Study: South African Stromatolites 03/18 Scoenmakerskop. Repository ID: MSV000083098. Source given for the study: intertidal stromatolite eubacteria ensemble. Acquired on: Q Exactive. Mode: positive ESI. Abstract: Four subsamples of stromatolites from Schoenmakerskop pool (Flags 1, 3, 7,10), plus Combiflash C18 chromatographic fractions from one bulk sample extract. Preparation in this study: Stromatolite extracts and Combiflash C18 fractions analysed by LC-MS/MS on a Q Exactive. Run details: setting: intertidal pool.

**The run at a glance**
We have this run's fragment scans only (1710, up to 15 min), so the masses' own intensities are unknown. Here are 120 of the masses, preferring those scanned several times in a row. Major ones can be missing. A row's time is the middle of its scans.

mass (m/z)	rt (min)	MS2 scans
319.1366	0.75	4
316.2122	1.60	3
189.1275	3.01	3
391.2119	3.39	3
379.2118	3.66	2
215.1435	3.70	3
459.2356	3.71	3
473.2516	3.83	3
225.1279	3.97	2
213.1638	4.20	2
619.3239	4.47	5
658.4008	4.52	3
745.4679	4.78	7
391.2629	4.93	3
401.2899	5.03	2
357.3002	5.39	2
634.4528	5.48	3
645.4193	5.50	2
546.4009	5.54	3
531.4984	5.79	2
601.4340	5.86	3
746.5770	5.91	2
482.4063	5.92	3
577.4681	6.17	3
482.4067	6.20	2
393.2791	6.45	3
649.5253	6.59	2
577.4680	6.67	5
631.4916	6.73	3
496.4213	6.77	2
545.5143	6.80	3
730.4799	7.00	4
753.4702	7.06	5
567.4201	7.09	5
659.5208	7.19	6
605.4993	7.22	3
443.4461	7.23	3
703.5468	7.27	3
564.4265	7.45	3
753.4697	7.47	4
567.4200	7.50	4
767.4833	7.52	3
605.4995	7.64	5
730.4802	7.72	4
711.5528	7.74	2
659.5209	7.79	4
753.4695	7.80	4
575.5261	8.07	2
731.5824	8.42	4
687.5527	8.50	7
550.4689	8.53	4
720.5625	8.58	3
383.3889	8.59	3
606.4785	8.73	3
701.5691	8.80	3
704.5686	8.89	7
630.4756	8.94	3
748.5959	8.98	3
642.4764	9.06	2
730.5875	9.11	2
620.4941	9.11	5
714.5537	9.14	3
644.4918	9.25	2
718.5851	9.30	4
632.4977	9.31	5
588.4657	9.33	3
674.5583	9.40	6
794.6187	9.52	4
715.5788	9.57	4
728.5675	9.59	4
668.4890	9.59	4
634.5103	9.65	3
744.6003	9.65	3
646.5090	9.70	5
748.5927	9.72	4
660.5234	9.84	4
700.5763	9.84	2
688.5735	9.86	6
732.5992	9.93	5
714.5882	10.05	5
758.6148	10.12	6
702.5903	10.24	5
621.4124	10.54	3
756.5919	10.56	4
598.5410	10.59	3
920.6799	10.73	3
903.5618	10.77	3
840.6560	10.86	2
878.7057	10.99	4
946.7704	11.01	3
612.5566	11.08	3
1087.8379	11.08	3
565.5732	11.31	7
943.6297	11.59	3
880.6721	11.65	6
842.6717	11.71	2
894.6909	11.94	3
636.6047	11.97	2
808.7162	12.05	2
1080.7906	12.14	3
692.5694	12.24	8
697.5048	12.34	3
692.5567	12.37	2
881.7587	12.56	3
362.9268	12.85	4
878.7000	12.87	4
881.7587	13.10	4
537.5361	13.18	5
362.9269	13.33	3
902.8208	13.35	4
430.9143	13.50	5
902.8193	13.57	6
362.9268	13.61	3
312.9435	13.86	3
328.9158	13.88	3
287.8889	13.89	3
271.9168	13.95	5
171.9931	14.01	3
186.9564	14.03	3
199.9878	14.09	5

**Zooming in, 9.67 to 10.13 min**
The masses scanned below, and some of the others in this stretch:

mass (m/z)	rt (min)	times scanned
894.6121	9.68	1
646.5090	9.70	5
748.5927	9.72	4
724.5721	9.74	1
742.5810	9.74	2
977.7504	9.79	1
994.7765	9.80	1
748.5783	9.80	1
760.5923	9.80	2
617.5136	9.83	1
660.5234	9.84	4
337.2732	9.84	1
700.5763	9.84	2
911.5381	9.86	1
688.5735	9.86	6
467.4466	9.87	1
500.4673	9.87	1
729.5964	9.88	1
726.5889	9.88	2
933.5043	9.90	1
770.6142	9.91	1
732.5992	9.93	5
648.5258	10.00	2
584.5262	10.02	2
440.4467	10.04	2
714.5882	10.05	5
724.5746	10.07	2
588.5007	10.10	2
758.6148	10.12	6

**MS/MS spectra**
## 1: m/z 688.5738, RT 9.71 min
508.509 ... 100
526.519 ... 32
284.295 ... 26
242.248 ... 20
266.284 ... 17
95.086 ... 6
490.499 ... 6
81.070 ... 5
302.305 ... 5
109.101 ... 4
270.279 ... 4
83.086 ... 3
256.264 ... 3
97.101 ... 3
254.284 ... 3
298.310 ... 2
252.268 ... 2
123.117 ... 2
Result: Tentatively the lipid HexCer 33:0;O2 (C39H77NO8, [M+H]+).
Annotated peaks:
- 526.519: C33H68NO3+
- 508.509: C33H66NO2+
- 490.499: C33H64NO+
- 302.305: C18H40NO2+
- 284.295: C18H38NO+
- 266.284: C18H36N+
- 242.248: C15H32NO+
- 109.101: C8H13+
- 95.086: C7H11+
- 81.070: C6H9+

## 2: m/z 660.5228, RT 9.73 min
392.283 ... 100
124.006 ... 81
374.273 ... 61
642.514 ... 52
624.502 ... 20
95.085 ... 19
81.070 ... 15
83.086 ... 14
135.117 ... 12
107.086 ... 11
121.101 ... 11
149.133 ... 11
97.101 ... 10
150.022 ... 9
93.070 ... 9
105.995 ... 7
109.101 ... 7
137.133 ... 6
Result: Best ion formula, uncertain: C37H74NO6S+.
Ranked candidates for C37H73NO6S [M+H]+:
- CCCCCCCCCCCCCCCC=CC(O)C(CS(=O)(=O)O)NC(=O)C(O)CCCCCCCCCCCCCCC (0.09)
- CC(C)CCCCCCCCCCCCC=CC(O)C(CS(=O)(=O)O)NC(=O)CC(O)CCCCCCCCCCCC(C)C (in silico) (0.04)
- something else (0.87)
Annotated peaks:
- 642.514: C37H72NO5S+
- 624.502: C37H70NO4S+
- 392.283: C20H42NO4S+
- 374.273: C20H40NO3S+
- 150.022: C4H8NO3S+
- 149.133: C11H17+
- 137.133: C10H17+
- 135.117: C10H15+
- 124.006: C2H6NO3S+
- 109.101: C8H13+
- 107.086: C8H11+
- 105.995: C2H4NO2S+
- 97.101: C7H13+
- 95.085: C7H11+
- 93.070: C7H9+
- 83.086: C6H11+
- 81.070: C6H9+

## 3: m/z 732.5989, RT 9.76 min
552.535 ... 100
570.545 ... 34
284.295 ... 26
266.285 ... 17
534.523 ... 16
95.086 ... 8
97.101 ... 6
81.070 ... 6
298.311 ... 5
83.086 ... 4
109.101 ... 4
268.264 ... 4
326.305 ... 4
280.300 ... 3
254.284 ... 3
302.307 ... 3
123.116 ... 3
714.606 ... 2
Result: C41H82NO9+; most likely C41H81NO9 as [M+H]+. No structure assigned.
Annotated peaks:
- 570.545: C35H72NO4+
- 552.535: C35H70NO3+
- 534.523: C35H68NO2+
- 326.305: C20H40NO2+
- 298.311: C19H40NO+
- 284.295: C18H38NO+
- 268.264: C17H34NO+
- 266.285: C18H36N+
- 109.101: C8H13+
- 97.101: C7H13+
- 95.086: C7H11+
- 83.086: C6H11+
- 81.070: C6H9+

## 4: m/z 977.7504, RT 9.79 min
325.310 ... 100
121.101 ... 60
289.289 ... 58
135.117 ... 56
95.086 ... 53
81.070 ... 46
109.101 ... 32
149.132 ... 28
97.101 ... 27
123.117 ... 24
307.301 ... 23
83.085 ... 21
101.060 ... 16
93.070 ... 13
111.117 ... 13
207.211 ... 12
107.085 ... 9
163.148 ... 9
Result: Best ion formula, uncertain: C54H105O14+.
Annotated peaks:
- 325.310: C21H41O2+
- 307.301: C21H39O+
- 289.289: C21H37+
- 207.211: C15H27+
- 163.148: C12H19+
- 149.132: C11H17+
- 135.117: C10H15+
- 123.117: C9H15+
- 111.117: C8H15+
- 109.101: C8H13+
- 107.085: C8H11+
- 101.060: C5H9O2+
- 97.101: C7H13+
- 95.086: C7H11+
- 93.070: C7H9+
- 83.085: C6H11+
- 81.070: C6H9+

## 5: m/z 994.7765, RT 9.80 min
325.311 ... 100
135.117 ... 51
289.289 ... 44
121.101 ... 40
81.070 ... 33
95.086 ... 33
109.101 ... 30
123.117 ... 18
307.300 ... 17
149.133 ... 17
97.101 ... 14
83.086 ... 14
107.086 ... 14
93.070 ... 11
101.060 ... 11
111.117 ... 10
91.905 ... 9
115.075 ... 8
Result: Fragments with one fitting formula: 149.133 C11H17+, 135.117 C10H15+, 123.117 C9H15+, 115.075 C6H11O2+, 111.117 C8H15+, 109.101 C8H13+, 107.086 C8H11+, 101.060 C5H9O2+, 97.101 C7H13+, 95.086 C7H11+, 93.070 C7H9+, 83.086 C6H11+, 81.070 C6H9+.

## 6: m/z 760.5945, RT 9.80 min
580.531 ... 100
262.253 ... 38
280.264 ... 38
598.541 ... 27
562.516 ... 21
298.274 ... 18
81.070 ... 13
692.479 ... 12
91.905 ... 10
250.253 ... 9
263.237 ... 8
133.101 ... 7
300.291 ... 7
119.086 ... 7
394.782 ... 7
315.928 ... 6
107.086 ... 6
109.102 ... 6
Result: C42H82NO10+; most likely C42H81NO10 as [M+H]+. No structure assigned. Class: Sphingolipids.
Annotated peaks:
- 598.541: C36H72NO5+
- 580.531: C36H70NO4+
- 300.291: C18H38NO2+
- 298.274: C18H36NO2+
- 280.264: C18H34NO+
- 263.237: C18H31O+
- 262.253: C18H32N+
- 250.253: C17H32N+
- 133.101: C10H13+
- 119.086: C9H11+
- 109.102: C8H13+
- 107.086: C8H11+
- 81.070: C6H9+

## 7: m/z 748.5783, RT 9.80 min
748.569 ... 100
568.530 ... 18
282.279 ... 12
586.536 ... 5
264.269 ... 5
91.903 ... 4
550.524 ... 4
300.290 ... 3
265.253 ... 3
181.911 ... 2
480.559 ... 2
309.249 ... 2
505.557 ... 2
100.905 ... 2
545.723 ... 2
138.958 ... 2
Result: Tentative formulas, best first: C41H84NO6P2+ 0.41.

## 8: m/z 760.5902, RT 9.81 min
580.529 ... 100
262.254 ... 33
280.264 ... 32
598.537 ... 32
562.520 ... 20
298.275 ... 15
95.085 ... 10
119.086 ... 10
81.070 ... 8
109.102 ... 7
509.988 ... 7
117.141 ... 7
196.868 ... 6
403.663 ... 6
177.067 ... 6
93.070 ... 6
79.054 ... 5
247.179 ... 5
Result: C42H82NO10+; most likely C42H81NO10 as [M+H]+. No structure assigned.
Annotated peaks:
- 580.529: C36H70NO4+
- 562.520: C36H68NO3+
- 298.275: C18H36NO2+
- 280.264: C18H34NO+
- 262.254: C18H32N+
- 119.086: C9H11+
- 109.102: C8H13+
- 95.085: C7H11+
- 93.070: C7H9+
- 81.070: C6H9+
- 79.054: C6H7+

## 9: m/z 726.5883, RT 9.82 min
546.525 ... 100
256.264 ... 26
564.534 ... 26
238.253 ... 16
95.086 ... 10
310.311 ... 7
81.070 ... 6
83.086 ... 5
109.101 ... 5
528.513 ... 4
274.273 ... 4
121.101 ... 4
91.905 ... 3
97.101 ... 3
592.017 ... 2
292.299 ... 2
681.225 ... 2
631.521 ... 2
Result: Likely the lipid HexCer 36:2;O2 (C42H79NO8, [M+H]+).
Annotated peaks:
- 564.534: C36H70NO3+
- 546.525: C36H68NO2+
- 310.311: C20H40NO+
- 256.264: C16H34NO+
- 238.253: C16H32N+
- 109.101: C8H13+
- 95.086: C7H11+
- 83.086: C6H11+
- 81.070: C6H9+

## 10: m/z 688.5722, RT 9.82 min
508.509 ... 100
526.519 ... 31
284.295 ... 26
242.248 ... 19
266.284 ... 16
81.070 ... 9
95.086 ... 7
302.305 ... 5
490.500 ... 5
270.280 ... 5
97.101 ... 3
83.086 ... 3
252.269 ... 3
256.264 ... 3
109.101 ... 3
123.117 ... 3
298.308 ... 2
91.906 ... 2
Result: Tentatively the lipid HexCer 33:0;O2 (C39H77NO8, [M+H]+).
Annotated peaks:
- 526.519: C33H68NO3+
- 508.509: C33H66NO2+
- 490.500: C33H64NO+
- 302.305: C18H40NO2+
- 284.295: C18H38NO+
- 270.280: C17H36NO+
- 266.284: C18H36N+
- 242.248: C15H32NO+
- 95.086: C7H11+
- 81.070: C6H9+

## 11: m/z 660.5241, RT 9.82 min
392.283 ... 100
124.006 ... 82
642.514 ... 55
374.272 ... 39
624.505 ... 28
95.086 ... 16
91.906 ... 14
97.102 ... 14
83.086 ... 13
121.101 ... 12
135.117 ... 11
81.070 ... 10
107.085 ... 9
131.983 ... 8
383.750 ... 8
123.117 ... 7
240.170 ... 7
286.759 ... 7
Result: Best ion formula, uncertain: C37H74NO6S+.
Ranked candidates for C37H73NO6S [M+H]+:
- CCCCCCCCCCCCCCCC=CC(O)C(CS(=O)(=O)O)NC(=O)C(O)CCCCCCCCCCCCCCC (0.09)
- CC(C)CCCCCCCCCCCCC=CC(O)C(CS(=O)(=O)O)NC(=O)CC(O)CCCCCCCCCCCC(C)C (in silico) (0.04)
- something else (0.87)
Annotated peaks:
- 642.514: C37H72NO5S+
- 624.505: C37H70NO4S+
- 392.283: C20H42NO4S+
- 374.272: C20H40NO3S+
- 135.117: C10H15+
- 124.006: C2H6NO3S+
- 123.117: C9H15+
- 107.085: C8H11+
- 97.102: C7H13+
- 95.086: C7H11+
- 83.086: C6H11+
- 81.070: C6H9+

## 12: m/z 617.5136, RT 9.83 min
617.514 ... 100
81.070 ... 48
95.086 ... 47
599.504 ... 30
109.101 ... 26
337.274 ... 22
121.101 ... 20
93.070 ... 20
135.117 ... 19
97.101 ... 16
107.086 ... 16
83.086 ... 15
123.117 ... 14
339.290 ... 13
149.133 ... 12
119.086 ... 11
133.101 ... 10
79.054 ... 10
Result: Best ion formula, uncertain: C39H69O5+.
Annotated peaks:
- 617.514: C39H69O5+ (precursor)
- 599.504: C39H67O4+
- 339.290: C21H39O3+
- 337.274: C21H37O3+
- 149.133: C11H17+
- 135.117: C10H15+
- 133.101: C10H13+
- 123.117: C9H15+
- 119.086: C9H11+
- 109.101: C8H13+
- 107.086: C8H11+
- 97.101: C7H13+
- 95.086: C7H11+
- 93.070: C7H9+
- 83.086: C6H11+
- 81.070: C6H9+
- 79.054: C6H7+

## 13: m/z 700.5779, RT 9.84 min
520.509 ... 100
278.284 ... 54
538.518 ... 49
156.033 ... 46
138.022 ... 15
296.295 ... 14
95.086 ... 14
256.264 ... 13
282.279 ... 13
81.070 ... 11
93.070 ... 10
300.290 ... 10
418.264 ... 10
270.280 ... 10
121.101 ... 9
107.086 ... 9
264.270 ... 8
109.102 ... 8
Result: Tentatively the lipid HexCer 34:1;O2 (C40H77NO8, [M+H]+).
Annotated peaks:
- 538.518: C34H68NO3+
- 520.509: C34H66NO2+
- 300.290: C18H38NO2+
- 296.295: C19H38NO+
- 282.279: C18H36NO+
- 278.284: C19H36N+
- 270.280: C17H36NO+
- 264.270: C18H34N+
- 256.264: C16H34NO+
- 109.102: C8H13+
- 107.086: C8H11+
- 95.086: C7H11+
- 93.070: C7H9+
- 81.070: C6H9+

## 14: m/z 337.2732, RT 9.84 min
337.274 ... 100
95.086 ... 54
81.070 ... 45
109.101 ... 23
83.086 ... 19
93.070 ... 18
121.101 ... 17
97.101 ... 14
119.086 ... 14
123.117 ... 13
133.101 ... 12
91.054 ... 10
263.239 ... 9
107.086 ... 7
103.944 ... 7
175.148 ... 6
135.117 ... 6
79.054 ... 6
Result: C21H37O3+; most likely C21H38O4 as [M+H-H2O]+. No structure assigned.
Annotated peaks:
- 337.274: C21H37O3+ (precursor)
- 175.148: C13H19+
- 135.117: C10H15+
- 133.101: C10H13+
- 123.117: C9H15+
- 119.086: C9H11+
- 109.101: C8H13+
- 107.086: C8H11+
- 97.101: C7H13+
- 95.086: C7H11+
- 93.070: C7H9+
- 91.054: C7H7+
- 83.086: C6H11+
- 81.070: C6H9+
- 79.054: C6H7+

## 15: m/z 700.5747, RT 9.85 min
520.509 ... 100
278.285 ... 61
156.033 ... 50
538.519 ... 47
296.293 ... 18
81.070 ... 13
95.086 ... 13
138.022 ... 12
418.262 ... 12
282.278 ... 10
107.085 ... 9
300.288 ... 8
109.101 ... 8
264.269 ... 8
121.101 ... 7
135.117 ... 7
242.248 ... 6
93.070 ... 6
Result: C40H78NO8+; most likely C40H77NO8 as [M+H]+. No structure assigned. Class: Sphingolipids.
Annotated peaks:
- 538.519: C34H68NO3+
- 520.509: C34H66NO2+
- 282.278: C18H36NO+
- 278.285: C19H36N+
- 264.269: C18H34N+
- 242.248: C15H32NO+
- 135.117: C10H15+
- 109.101: C8H13+
- 107.085: C8H11+
- 95.086: C7H11+
- 93.070: C7H9+
- 81.070: C6H9+

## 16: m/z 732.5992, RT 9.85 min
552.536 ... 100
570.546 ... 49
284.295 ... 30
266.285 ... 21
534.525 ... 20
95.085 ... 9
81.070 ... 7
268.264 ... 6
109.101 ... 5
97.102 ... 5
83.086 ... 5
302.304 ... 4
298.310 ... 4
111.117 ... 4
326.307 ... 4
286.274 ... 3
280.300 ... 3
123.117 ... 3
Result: C41H82NO9+; most likely C41H81NO9 as [M+H]+. No structure assigned.
Annotated peaks:
- 570.546: C35H72NO4+
- 552.536: C35H70NO3+
- 534.525: C35H68NO2+
- 284.295: C18H38NO+
- 268.264: C17H34NO+
- 266.285: C18H36N+
- 109.101: C8H13+
- 97.102: C7H13+
- 95.085: C7H11+
- 83.086: C6H11+
- 81.070: C6H9+

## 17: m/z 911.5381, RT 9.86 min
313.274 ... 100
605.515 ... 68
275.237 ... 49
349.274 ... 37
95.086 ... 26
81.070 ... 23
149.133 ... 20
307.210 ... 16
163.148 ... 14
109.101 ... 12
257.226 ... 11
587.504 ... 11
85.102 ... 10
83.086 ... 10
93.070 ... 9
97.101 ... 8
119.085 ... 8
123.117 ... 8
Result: Fragments with one fitting formula: 163.148 C12H19+, 149.133 C11H17+, 123.117 C9H15+, 119.085 C9H11+, 109.101 C8H13+, 97.101 C7H13+, 95.086 C7H11+, 93.070 C7H9+, 85.102 C6H13+, 83.086 C6H11+, 81.070 C6H9+.

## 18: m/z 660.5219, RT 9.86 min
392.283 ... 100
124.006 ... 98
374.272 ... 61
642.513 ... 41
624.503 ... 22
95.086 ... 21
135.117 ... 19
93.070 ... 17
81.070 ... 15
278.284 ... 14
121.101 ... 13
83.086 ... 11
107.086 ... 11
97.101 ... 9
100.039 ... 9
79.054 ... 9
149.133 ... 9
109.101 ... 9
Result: Best ion formula, uncertain: C37H74NO6S+.
Ranked candidates for C37H73NO6S [M+H]+:
- CCCCCCCCCCCCCCCC=CC(O)C(CS(=O)(=O)O)NC(=O)C(O)CCCCCCCCCCCCCCC (0.09)
- CC(C)CCCCCCCCCCCCC=CC(O)C(CS(=O)(=O)O)NC(=O)CC(O)CCCCCCCCCCCC(C)C (in silico) (0.04)
- something else (0.87)
Annotated peaks:
- 642.513: C37H72NO5S+
- 624.503: C37H70NO4S+
- 392.283: C20H42NO4S+
- 374.272: C20H40NO3S+
- 278.284: C19H36N+
- 149.133: C11H17+
- 135.117: C10H15+
- 124.006: C2H6NO3S+
- 109.101: C8H13+
- 107.086: C8H11+
- 100.039: C4H6NO2+
- 97.101: C7H13+
- 95.086: C7H11+
- 93.070: C7H9+
- 83.086: C6H11+
- 81.070: C6H9+
- 79.054: C6H7+

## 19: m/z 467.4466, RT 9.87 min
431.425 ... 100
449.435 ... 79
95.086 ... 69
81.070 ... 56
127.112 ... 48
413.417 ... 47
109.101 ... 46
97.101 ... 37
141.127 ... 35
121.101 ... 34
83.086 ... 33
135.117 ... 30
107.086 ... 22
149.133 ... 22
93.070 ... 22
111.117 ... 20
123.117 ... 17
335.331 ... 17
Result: C30H59O3+; most likely C30H58O3 as [M+H]+. No structure assigned.
Annotated peaks:
- 449.435: C30H57O2+
- 431.425: C30H55O+
- 413.417: C30H53+
- 335.331: C23H43O+
- 149.133: C11H17+
- 141.127: C9H17O+
- 135.117: C10H15+
- 127.112: C8H15O+
- 123.117: C9H15+
- 111.117: C8H15+
- 109.101: C8H13+
- 107.086: C8H11+
- 97.101: C7H13+
- 95.086: C7H11+
- 93.070: C7H9+
- 83.086: C6H11+
- 81.070: C6H9+

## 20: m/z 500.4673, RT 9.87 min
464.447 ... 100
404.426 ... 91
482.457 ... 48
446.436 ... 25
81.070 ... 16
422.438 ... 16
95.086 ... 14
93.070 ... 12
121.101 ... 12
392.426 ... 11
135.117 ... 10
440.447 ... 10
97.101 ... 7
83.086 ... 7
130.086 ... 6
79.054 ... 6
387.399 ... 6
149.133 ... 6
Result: C30H62NO4+; most likely C30H61NO4 as [M+H]+. No structure assigned.
Annotated peaks:
- 482.457: C30H60NO3+
- 464.447: C30H58NO2+
- 446.436: C30H56NO+
- 440.447: C28H58NO2+
- 404.426: C28H54N+
- 392.426: C27H54N+
- 387.399: C28H51+
- 149.133: C11H17+
- 135.117: C10H15+
- 130.086: C6H12NO2+
- 97.101: C7H13+
- 95.086: C7H11+
- 93.070: C7H9+
- 83.086: C6H11+
- 81.070: C6H9+
- 79.054: C6H7+

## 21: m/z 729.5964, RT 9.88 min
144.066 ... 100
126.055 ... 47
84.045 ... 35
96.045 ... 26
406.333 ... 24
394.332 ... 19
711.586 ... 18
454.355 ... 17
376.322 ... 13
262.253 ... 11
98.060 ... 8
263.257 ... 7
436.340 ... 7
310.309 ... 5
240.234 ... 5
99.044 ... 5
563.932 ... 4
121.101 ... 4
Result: Mass differences fit H2O to 711.586. Tentative formulas, best first: C41H81N2O8+ 0.58; C48H77N2O3+ 0.23. If right, neutral C41H80N2O8, [M+H]+. Under C41H81N2O8+: fragments: 711.586 C41H79N2O7+, 454.355 C26H48NO5+, 394.332 C24H44NO3+, 376.322 C24H42NO2+, 310.309 C20H40NO+, 262.253 C18H32N+, 144.066 C6H10NO3+, 126.055 C6H8NO2+, 99.044 C5H7O2+, 98.060 C5H8NO+, 96.045 C5H6NO+, 84.045 C4H6NO+.

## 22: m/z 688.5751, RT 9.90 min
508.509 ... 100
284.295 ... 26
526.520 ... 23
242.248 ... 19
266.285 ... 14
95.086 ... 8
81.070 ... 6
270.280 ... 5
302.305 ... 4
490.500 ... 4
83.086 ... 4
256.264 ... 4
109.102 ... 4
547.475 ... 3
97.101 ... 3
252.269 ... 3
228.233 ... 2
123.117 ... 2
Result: Tentatively the lipid HexCer 33:0;O2 (C39H77NO8, [M+H]+).
Annotated peaks:
- 526.520: C33H68NO3+
- 508.509: C33H66NO2+
- 490.500: C33H64NO+
- 302.305: C18H40NO2+
- 284.295: C18H38NO+
- 270.280: C17H36NO+
- 266.285: C18H36N+
- 242.248: C15H32NO+
- 95.086: C7H11+
- 83.086: C6H11+
- 81.070: C6H9+

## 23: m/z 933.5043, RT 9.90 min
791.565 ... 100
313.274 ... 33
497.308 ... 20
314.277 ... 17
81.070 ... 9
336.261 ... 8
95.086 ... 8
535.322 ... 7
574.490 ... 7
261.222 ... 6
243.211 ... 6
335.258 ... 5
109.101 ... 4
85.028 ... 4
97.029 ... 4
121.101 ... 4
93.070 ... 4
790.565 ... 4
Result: Fragments with one fitting formula: 95.086 C7H11+, 81.070 C6H9+.

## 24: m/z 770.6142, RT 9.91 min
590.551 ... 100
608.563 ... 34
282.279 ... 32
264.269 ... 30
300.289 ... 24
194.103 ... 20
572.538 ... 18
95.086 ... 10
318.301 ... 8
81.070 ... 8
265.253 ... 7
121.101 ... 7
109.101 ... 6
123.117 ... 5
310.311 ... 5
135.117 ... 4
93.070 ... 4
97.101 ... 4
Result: C44H84NO9+; most likely C44H83NO9 as [M+H]+. No structure assigned.
Annotated peaks:
- 608.563: C38H74NO4+
- 590.551: C38H72NO3+
- 318.301: C18H40NO3+
- 310.311: C20H40NO+
- 300.289: C18H38NO2+
- 282.279: C18H36NO+
- 265.253: C18H33O+
- 264.269: C18H34N+
- 194.103: C7H16NO5+
- 135.117: C10H15+
- 123.117: C9H15+
- 109.101: C8H13+
- 95.086: C7H11+
- 81.070: C6H9+

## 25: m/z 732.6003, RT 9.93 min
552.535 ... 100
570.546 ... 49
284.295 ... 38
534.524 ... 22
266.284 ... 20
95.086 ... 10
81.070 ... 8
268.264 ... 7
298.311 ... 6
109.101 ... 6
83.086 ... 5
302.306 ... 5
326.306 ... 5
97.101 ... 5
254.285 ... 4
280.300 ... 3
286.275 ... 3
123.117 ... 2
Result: C41H82NO9+; most likely C41H81NO9 as [M+H]+. No structure assigned.
Annotated peaks:
- 570.546: C35H72NO4+
- 552.535: C35H70NO3+
- 534.524: C35H68NO2+
- 326.306: C20H40NO2+
- 302.306: C18H40NO2+
- 298.311: C19H40NO+
- 284.295: C18H38NO+
- 268.264: C17H34NO+
- 266.284: C18H36N+
- 109.101: C8H13+
- 97.101: C7H13+
- 95.086: C7H11+
- 83.086: C6H11+
- 81.070: C6H9+

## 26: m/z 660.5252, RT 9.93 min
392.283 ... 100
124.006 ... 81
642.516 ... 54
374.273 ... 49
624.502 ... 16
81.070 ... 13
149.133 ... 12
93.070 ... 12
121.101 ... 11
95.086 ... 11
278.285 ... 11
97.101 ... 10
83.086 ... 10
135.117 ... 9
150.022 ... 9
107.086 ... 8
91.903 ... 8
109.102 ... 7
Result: Best ion formula, uncertain: C37H74NO6S+.
Ranked candidates for C37H73NO6S [M+H]+:
- CCCCCCCCCCCCCCCC=CC(O)C(CS(=O)(=O)O)NC(=O)C(O)CCCCCCCCCCCCCCC (0.09)
- CC(C)CCCCCCCCCCCCC=CC(O)C(CS(=O)(=O)O)NC(=O)CC(O)CCCCCCCCCCCC(C)C (in silico) (0.04)
- something else (0.87)
Annotated peaks:
- 642.516: C37H72NO5S+
- 624.502: C37H70NO4S+
- 392.283: C20H42NO4S+
- 374.273: C20H40NO3S+
- 278.285: C19H36N+
- 150.022: C4H8NO3S+
- 149.133: C11H17+
- 135.117: C10H15+
- 124.006: C2H6NO3S+
- 109.102: C8H13+
- 107.086: C8H11+
- 97.101: C7H13+
- 95.086: C7H11+
- 93.070: C7H9+
- 83.086: C6H11+
- 81.070: C6H9+

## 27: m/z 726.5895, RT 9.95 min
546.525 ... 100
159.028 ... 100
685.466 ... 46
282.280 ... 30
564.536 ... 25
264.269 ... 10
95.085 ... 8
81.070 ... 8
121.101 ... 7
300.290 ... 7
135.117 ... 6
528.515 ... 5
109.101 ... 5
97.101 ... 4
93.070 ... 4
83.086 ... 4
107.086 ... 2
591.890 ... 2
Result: C42H80NO8+; most likely C42H79NO8 as [M+H]+. No structure assigned. Class: Sphingolipids.
Annotated peaks:
- 564.536: C36H70NO3+
- 546.525: C36H68NO2+
- 528.515: C36H66NO+
- 300.290: C18H38NO2+
- 282.280: C18H36NO+
- 264.269: C18H34N+
- 135.117: C10H15+
- 109.101: C8H13+
- 97.101: C7H13+
- 95.085: C7H11+
- 93.070: C7H9+
- 81.070: C6H9+

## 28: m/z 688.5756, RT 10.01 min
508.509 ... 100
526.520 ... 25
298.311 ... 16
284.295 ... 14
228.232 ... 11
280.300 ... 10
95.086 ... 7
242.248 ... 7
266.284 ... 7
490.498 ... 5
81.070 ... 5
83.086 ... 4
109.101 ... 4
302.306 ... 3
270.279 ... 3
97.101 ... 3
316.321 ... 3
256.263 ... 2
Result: Tentatively the lipid HexCer 33:0;O2 (C39H77NO8, [M+H]+).
Annotated peaks:
- 526.520: C33H68NO3+
- 508.509: C33H66NO2+
- 490.498: C33H64NO+
- 298.311: C19H40NO+
- 284.295: C18H38NO+
- 280.300: C19H38N+
- 266.284: C18H36N+
- 242.248: C15H32NO+
- 228.232: C14H30NO+
- 95.086: C7H11+
- 81.070: C6H9+

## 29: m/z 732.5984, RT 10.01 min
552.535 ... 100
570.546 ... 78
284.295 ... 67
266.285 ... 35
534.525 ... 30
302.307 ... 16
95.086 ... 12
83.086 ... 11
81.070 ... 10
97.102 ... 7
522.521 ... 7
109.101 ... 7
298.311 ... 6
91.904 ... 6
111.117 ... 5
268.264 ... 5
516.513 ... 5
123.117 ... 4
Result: C41H82NO9+; most likely C41H81NO9 as [M+H]+. No structure assigned.
Annotated peaks:
- 570.546: C35H72NO4+
- 552.535: C35H70NO3+
- 534.525: C35H68NO2+
- 302.307: C18H40NO2+
- 298.311: C19H40NO+
- 284.295: C18H38NO+
- 268.264: C17H34NO+
- 266.285: C18H36N+
- 123.117: C9H15+
- 111.117: C8H15+
- 109.101: C8H13+
- 97.102: C7H13+
- 95.086: C7H11+
- 83.086: C6H11+
- 81.070: C6H9+

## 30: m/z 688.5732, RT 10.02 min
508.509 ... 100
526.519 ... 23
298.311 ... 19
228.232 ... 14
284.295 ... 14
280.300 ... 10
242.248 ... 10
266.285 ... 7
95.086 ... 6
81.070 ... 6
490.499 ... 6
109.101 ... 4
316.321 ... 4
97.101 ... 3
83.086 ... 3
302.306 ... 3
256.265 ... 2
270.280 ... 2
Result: Tentatively the lipid HexCer 33:0;O2 (C39H77NO8, [M+H]+).
Annotated peaks:
- 526.519: C33H68NO3+
- 508.509: C33H66NO2+
- 490.499: C33H64NO+
- 298.311: C19H40NO+
- 284.295: C18H38NO+
- 280.300: C19H38N+
- 266.285: C18H36N+
- 242.248: C15H32NO+
- 228.232: C14H30NO+
- 109.101: C8H13+
- 95.086: C7H11+
- 81.070: C6H9+

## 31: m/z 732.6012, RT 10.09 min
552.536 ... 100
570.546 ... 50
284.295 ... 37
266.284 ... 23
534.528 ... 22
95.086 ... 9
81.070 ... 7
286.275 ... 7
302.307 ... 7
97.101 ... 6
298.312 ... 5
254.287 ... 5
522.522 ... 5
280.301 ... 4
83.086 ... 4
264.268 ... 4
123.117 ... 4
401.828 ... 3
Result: C41H82NO9+; most likely C41H81NO9 as [M+H]+. No structure assigned.
Annotated peaks:
- 570.546: C35H72NO4+
- 552.536: C35H70NO3+
- 534.528: C35H68NO2+
- 302.307: C18H40NO2+
- 298.312: C19H40NO+
- 286.275: C17H36NO2+
- 284.295: C18H38NO+
- 280.301: C19H38N+
- 266.284: C18H36N+
- 97.101: C7H13+
- 95.086: C7H11+
- 83.086: C6H11+
- 81.070: C6H9+

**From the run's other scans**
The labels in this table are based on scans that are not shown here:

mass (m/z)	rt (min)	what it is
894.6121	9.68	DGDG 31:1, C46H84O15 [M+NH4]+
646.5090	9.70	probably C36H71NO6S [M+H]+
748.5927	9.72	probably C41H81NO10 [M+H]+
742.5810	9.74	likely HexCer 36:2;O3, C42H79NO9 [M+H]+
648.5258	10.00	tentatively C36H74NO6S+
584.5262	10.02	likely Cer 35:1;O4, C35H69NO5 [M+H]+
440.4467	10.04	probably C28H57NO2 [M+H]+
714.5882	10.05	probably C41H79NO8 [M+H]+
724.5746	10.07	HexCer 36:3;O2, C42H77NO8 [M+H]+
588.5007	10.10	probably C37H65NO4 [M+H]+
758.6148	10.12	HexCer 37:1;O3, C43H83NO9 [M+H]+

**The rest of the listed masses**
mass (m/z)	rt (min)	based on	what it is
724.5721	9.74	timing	probably [M+H-H2O]+ of the molecule that gives 742.5810 (likely HexCer 36:2;O3)
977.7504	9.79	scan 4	tentatively C54H105O14+
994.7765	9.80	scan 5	unknown
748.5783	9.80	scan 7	unknown
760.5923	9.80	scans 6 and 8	probably C42H81NO10 [M+H]+
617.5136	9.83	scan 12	tentatively C39H69O5+
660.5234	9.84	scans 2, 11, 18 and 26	tentatively C37H74NO6S+
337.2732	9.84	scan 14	probably C21H38O4 [M+H-H2O]+
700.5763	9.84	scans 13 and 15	tentatively HexCer 34:1;O2, C40H77NO8 [M+H]+
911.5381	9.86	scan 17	unknown
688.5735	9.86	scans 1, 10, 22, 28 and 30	tentatively HexCer 33:0;O2, C39H77NO8 [M+H]+
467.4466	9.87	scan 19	probably C30H58O3 [M+H]+
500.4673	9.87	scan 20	probably C30H61NO4 [M+H]+
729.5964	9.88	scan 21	unknown
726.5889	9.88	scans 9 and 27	likely HexCer 36:2;O2, C42H79NO8 [M+H]+
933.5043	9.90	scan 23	unknown
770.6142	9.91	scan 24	probably C44H83NO9 [M+H]+
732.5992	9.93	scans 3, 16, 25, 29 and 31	probably C41H81NO9 [M+H]+

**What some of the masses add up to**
- At 9.74 min, 2 masses probably come from one molecule, likely HexCer 36:2;O3 (C42H79NO9): 742.5810 [M+H]+ and 724.5721 [M+H-H2O]+.